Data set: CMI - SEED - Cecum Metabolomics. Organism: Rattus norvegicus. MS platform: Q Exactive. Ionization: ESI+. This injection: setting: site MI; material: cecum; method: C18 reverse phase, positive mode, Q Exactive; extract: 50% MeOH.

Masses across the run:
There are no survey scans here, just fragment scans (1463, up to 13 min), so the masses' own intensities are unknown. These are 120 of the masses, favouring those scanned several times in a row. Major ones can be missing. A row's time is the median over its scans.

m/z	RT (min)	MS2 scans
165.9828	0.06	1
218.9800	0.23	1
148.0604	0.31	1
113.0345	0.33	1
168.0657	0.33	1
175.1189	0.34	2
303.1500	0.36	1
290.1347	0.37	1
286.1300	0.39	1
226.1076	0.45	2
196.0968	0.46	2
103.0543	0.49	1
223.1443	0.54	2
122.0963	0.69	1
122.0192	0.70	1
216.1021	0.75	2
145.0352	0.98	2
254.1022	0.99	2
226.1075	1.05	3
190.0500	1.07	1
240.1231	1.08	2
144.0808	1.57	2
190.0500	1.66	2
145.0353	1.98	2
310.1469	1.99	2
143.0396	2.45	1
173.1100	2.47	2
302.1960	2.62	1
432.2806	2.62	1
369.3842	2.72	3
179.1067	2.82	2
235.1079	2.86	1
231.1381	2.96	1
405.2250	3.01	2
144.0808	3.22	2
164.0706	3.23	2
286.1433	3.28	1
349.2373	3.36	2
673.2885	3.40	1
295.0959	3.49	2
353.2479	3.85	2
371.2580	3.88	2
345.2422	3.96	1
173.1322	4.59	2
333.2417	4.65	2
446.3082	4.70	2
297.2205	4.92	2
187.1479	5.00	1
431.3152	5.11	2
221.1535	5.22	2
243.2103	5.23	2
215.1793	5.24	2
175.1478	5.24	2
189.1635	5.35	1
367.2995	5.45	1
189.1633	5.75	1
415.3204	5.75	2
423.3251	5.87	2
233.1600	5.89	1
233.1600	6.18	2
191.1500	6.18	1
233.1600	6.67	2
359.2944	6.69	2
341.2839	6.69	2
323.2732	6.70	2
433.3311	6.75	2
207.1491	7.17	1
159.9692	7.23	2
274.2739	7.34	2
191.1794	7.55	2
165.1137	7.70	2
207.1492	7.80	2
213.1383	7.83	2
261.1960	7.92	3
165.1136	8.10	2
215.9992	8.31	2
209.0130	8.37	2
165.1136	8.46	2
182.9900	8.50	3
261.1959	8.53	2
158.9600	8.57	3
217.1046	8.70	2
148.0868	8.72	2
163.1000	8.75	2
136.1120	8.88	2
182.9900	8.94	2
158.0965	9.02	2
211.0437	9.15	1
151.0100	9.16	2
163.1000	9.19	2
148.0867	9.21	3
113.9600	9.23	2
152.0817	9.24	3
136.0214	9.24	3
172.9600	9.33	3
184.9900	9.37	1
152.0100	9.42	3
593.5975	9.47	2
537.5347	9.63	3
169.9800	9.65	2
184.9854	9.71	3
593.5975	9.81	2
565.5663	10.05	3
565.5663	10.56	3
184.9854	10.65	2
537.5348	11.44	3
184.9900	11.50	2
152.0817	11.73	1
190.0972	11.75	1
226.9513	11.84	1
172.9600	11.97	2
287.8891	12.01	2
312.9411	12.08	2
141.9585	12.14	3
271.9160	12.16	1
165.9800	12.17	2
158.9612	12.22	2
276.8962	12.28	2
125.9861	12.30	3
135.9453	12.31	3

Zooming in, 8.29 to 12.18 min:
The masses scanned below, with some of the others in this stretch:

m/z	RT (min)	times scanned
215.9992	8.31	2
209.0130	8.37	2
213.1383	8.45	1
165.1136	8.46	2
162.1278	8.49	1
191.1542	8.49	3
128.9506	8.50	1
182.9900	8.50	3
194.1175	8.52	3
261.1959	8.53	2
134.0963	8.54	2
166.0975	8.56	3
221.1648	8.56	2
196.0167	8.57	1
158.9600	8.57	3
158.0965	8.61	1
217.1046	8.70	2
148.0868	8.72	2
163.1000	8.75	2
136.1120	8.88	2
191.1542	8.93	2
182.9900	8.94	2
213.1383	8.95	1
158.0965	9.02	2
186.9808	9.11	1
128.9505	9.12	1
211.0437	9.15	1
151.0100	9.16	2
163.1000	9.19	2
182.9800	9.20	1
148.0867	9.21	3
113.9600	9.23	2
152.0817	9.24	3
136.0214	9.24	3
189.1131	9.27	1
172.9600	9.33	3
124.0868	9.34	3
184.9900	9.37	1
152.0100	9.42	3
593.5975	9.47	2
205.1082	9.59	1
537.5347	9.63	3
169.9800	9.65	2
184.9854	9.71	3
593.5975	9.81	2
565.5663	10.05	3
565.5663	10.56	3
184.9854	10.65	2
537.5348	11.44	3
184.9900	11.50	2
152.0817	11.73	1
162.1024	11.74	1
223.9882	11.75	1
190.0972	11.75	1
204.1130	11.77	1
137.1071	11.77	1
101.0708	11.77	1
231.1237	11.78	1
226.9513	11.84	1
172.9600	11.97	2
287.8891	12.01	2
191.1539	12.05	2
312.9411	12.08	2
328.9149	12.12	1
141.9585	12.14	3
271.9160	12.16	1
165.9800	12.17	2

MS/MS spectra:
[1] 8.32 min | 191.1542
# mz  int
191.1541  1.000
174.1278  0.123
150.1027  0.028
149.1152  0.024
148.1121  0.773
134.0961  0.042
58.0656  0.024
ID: Ion C12H19N2+, likely [M+H]+ of C12H18N2; structure open.
Peaks: 191.1541 precursor | 174.1278 C12H16N+ | 148.1121 C10H14N+ | 134.0961 C9H12N+

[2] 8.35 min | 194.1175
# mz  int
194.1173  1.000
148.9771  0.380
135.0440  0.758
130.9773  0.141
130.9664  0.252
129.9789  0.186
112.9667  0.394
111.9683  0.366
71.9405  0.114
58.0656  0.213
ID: Ion C11H16NO2+, likely [M]+ of C11H16NO2; structure open.

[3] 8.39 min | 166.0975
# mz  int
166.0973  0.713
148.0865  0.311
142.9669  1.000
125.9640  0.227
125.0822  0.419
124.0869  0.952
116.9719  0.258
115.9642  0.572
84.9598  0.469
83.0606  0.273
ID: Ion C8H12N3O+, likely [M+H]+ of C8H11N3O; structure open.

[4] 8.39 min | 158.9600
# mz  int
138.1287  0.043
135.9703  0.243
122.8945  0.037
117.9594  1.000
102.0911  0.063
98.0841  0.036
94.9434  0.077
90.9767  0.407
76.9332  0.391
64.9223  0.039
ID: Likely inorganic or metal-containing ion.

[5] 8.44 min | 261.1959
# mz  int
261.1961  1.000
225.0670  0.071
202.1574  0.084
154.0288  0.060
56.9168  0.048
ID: Best ion formula, uncertain: C16H25N2O+. This scan alone may not settle the call.

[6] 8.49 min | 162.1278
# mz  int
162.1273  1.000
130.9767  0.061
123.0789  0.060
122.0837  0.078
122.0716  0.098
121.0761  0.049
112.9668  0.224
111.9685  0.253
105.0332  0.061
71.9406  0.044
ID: Best ion formula, uncertain: C11H16N+. May be an in-source fragment.

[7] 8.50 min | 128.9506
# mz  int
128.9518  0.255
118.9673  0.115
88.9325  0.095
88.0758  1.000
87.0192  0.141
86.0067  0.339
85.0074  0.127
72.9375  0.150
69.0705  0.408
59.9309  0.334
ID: Likely inorganic or metal-containing ion. This scan alone may not settle the call.

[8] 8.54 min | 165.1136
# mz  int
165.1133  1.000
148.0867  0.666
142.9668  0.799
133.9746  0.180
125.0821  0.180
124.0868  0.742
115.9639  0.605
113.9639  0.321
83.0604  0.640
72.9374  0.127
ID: Best ion formula, uncertain: C8H13N4+.

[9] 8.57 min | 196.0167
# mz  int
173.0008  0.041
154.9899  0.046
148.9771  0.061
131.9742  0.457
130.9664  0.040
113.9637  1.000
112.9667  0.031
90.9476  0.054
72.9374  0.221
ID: Likely inorganic or metal-containing ion.

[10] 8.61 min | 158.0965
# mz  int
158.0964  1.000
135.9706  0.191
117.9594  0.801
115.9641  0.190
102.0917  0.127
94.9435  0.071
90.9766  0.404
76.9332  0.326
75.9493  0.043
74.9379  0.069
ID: Likely inorganic or metal-containing ion.

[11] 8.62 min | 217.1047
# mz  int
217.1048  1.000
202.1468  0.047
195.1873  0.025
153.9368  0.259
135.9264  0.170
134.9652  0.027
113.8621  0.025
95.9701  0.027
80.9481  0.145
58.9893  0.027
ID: Likely inorganic or metal-containing ion.

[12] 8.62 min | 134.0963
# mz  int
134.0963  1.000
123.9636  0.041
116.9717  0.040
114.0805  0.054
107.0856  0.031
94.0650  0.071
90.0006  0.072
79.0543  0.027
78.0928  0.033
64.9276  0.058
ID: Ion C9H12N+, likely [M+H]+ of C9H11N; structure open.

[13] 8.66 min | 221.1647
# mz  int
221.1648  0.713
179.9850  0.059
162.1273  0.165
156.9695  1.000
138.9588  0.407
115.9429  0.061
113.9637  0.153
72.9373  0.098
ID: Likely inorganic or metal-containing ion.

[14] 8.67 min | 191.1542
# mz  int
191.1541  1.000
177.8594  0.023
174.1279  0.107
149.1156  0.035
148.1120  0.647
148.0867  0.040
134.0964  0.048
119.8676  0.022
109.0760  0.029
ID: Ion C12H19N2+, likely [M+H]+ of C12H18N2; structure open.
Peaks: 191.1541 precursor | 174.1279 C12H16N+ | 148.1120 C10H14N+ | 134.0964 C9H12N+ | 109.0760 C6H9N2+

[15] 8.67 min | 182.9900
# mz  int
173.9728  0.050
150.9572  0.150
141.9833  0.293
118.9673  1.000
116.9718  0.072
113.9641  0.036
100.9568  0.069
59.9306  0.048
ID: Likely inorganic or metal-containing ion.

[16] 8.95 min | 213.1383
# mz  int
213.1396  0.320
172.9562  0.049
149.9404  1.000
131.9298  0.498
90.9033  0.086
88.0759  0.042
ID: Likely inorganic or metal-containing ion.

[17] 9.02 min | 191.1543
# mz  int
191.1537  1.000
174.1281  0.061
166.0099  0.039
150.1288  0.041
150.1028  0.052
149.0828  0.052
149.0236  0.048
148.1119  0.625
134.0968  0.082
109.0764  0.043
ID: Ion C12H19N2+, likely [M+H]+ of C12H18N2; structure open. This scan alone may not settle the call.
Peaks: 191.1537 precursor | 174.1281 C12H16N+ | 148.1119 C10H14N+ | 134.0968 C9H12N+ | 109.0764 C6H9N2+

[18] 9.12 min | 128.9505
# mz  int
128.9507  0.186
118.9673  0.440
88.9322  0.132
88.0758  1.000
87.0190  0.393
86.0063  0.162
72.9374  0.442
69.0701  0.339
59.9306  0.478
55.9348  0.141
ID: Not annotated.

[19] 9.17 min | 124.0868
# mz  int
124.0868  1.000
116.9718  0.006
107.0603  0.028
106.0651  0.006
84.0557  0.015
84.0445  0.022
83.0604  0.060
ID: Ion formula C6H10N3+; adduct and structure open. Likely class: Diazines.
Peaks: 124.0868 precursor | 107.0603 C6H7N2+ | 84.0557 C3H6N3+ | 83.0604 C4H7N2+

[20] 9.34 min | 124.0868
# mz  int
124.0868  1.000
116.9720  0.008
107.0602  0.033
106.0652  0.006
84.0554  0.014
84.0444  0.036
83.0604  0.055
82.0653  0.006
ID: Ion formula C6H10N3+; adduct and structure open.
Peaks: 124.0868 precursor | 107.0602 C6H7N2+ | 84.0554 C3H6N3+ | 83.0604 C4H7N2+ | 82.0653 C5H8N+

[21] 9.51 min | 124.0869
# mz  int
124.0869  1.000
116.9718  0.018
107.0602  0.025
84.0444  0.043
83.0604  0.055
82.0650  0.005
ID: Ion formula C6H10N3+; adduct and structure open. Likely class: Diazines.
Peaks: 124.0869 precursor | 107.0602 C6H7N2+ | 83.0604 C4H7N2+ | 82.0650 C5H8N+

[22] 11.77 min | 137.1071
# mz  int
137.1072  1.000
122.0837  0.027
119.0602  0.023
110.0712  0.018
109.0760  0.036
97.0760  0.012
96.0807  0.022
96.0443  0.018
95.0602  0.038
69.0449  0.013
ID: Ion formula C8H13N2+; adduct and structure open.
Peaks: 137.1072 precursor | 122.0837 C7H10N2+• | 109.0760 C6H9N2+ | 97.0760 C5H9N2+ | 96.0807 C6H10N+ | 95.0602 C5H7N2+ | 69.0449 C3H5N2+

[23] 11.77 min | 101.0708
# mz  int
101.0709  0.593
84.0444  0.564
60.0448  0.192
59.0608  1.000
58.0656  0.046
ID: Ion C4H9N2O+, likely [M+H]+ of C4H8N2O; structure open. Likely class: Carboxylic acids and derivatives.
Peaks: 101.0709 precursor | 84.0444 C4H6NO+ | 60.0448 C2H6NO+ | 59.0608 C2H7N2+ | 58.0656 C3H8N+

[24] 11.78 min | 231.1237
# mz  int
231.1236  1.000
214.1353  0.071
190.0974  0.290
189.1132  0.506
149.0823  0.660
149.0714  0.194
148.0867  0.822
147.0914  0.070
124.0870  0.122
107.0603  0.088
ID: Ion formula C12H15N4O+; adduct and structure open.
Peaks: 231.1236 precursor | 190.0974 C10H12N3O+ | 189.1132 C10H13N4+ | 149.0823 C7H9N4+ | 149.0714 C8H9N2O+ | 148.0867 C8H10N3+ | 147.0914 C9H11N2+ | 124.0870 C6H10N3+ | 107.0603 C6H7N2+

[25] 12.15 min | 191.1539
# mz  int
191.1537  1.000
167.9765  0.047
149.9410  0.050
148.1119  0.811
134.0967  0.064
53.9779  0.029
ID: Ion C12H19N2+, likely [M+H]+ of C12H18N2; structure open. Likely class: Diazinanes.
Peaks: 191.1537 precursor | 148.1119 C10H14N+ | 134.0967 C9H12N+

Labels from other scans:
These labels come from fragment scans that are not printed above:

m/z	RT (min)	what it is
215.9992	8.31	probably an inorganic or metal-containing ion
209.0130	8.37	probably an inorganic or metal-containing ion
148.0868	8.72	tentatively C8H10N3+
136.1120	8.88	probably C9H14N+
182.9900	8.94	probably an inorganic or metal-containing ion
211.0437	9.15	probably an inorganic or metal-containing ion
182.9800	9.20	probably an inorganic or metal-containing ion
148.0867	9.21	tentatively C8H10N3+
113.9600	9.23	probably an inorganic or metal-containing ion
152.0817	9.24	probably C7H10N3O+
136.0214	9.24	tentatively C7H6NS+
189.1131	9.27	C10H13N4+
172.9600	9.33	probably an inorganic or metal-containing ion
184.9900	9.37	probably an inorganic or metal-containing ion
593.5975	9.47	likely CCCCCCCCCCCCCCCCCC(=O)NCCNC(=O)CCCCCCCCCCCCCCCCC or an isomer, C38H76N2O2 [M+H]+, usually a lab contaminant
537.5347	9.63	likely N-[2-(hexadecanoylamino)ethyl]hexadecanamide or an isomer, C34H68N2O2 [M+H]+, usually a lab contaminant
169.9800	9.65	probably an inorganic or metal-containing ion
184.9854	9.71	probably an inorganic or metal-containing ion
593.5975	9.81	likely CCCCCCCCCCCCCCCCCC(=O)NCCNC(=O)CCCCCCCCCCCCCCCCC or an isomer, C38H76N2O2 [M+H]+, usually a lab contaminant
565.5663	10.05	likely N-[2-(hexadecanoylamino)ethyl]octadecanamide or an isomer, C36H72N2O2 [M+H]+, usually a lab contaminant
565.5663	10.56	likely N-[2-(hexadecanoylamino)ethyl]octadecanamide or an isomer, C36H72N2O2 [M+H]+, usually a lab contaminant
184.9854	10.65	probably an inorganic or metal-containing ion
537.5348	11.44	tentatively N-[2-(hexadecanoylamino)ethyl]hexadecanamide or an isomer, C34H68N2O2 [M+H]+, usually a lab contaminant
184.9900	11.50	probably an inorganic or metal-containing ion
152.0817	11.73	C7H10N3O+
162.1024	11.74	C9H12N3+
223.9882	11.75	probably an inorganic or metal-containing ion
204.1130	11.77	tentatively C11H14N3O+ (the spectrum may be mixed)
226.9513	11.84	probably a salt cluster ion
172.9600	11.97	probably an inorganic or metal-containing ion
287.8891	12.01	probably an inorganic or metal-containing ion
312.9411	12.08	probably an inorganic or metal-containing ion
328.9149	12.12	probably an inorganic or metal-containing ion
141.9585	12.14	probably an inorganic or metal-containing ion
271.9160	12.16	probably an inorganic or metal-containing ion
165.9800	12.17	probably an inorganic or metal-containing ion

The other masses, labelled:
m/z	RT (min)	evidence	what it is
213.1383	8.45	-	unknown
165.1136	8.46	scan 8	tentatively C8H13N4+
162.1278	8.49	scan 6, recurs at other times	tentatively C11H16N+ (perhaps background, or a peak's tail)
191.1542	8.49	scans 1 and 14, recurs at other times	probably C12H18N2 [M+H]+ (perhaps background, or a peak's tail)
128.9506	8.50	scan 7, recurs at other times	probably an inorganic or metal-containing ion (perhaps background, or a peak's tail)
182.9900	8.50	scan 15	probably an inorganic or metal-containing ion
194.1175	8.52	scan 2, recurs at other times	probably C11H16NO2 [M]+ (perhaps background, or a peak's tail)
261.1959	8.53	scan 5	tentatively C16H25N2O+
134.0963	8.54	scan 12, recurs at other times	probably C9H11N [M+H]+ (perhaps background, or a peak's tail)
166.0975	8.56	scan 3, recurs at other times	probably C8H11N3O [M+H]+ (perhaps background, or a peak's tail)
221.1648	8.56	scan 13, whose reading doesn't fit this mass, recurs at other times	unknown (perhaps background, or a peak's tail)
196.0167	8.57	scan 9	probably an inorganic or metal-containing ion
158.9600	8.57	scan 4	probably an inorganic or metal-containing ion
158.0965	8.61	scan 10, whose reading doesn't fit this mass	unknown
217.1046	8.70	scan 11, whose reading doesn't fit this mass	unknown
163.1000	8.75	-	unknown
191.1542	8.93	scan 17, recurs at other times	probably C12H18N2 [M+H]+ (perhaps background, or a peak's tail)
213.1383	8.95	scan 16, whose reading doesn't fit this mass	unknown
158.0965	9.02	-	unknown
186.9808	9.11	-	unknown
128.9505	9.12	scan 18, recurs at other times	unknown (perhaps background, or a peak's tail)
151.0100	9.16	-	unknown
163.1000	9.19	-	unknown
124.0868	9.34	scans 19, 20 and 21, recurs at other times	C6H10N3+ (perhaps background, or a peak's tail)
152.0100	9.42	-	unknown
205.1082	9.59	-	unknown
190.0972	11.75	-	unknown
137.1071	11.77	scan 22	C8H13N2+
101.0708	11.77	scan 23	probably C4H8N2O [M+H]+
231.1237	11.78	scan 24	C12H15N4O+
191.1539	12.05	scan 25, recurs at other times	probably C12H18N2 [M+H]+ (perhaps background, or a peak's tail)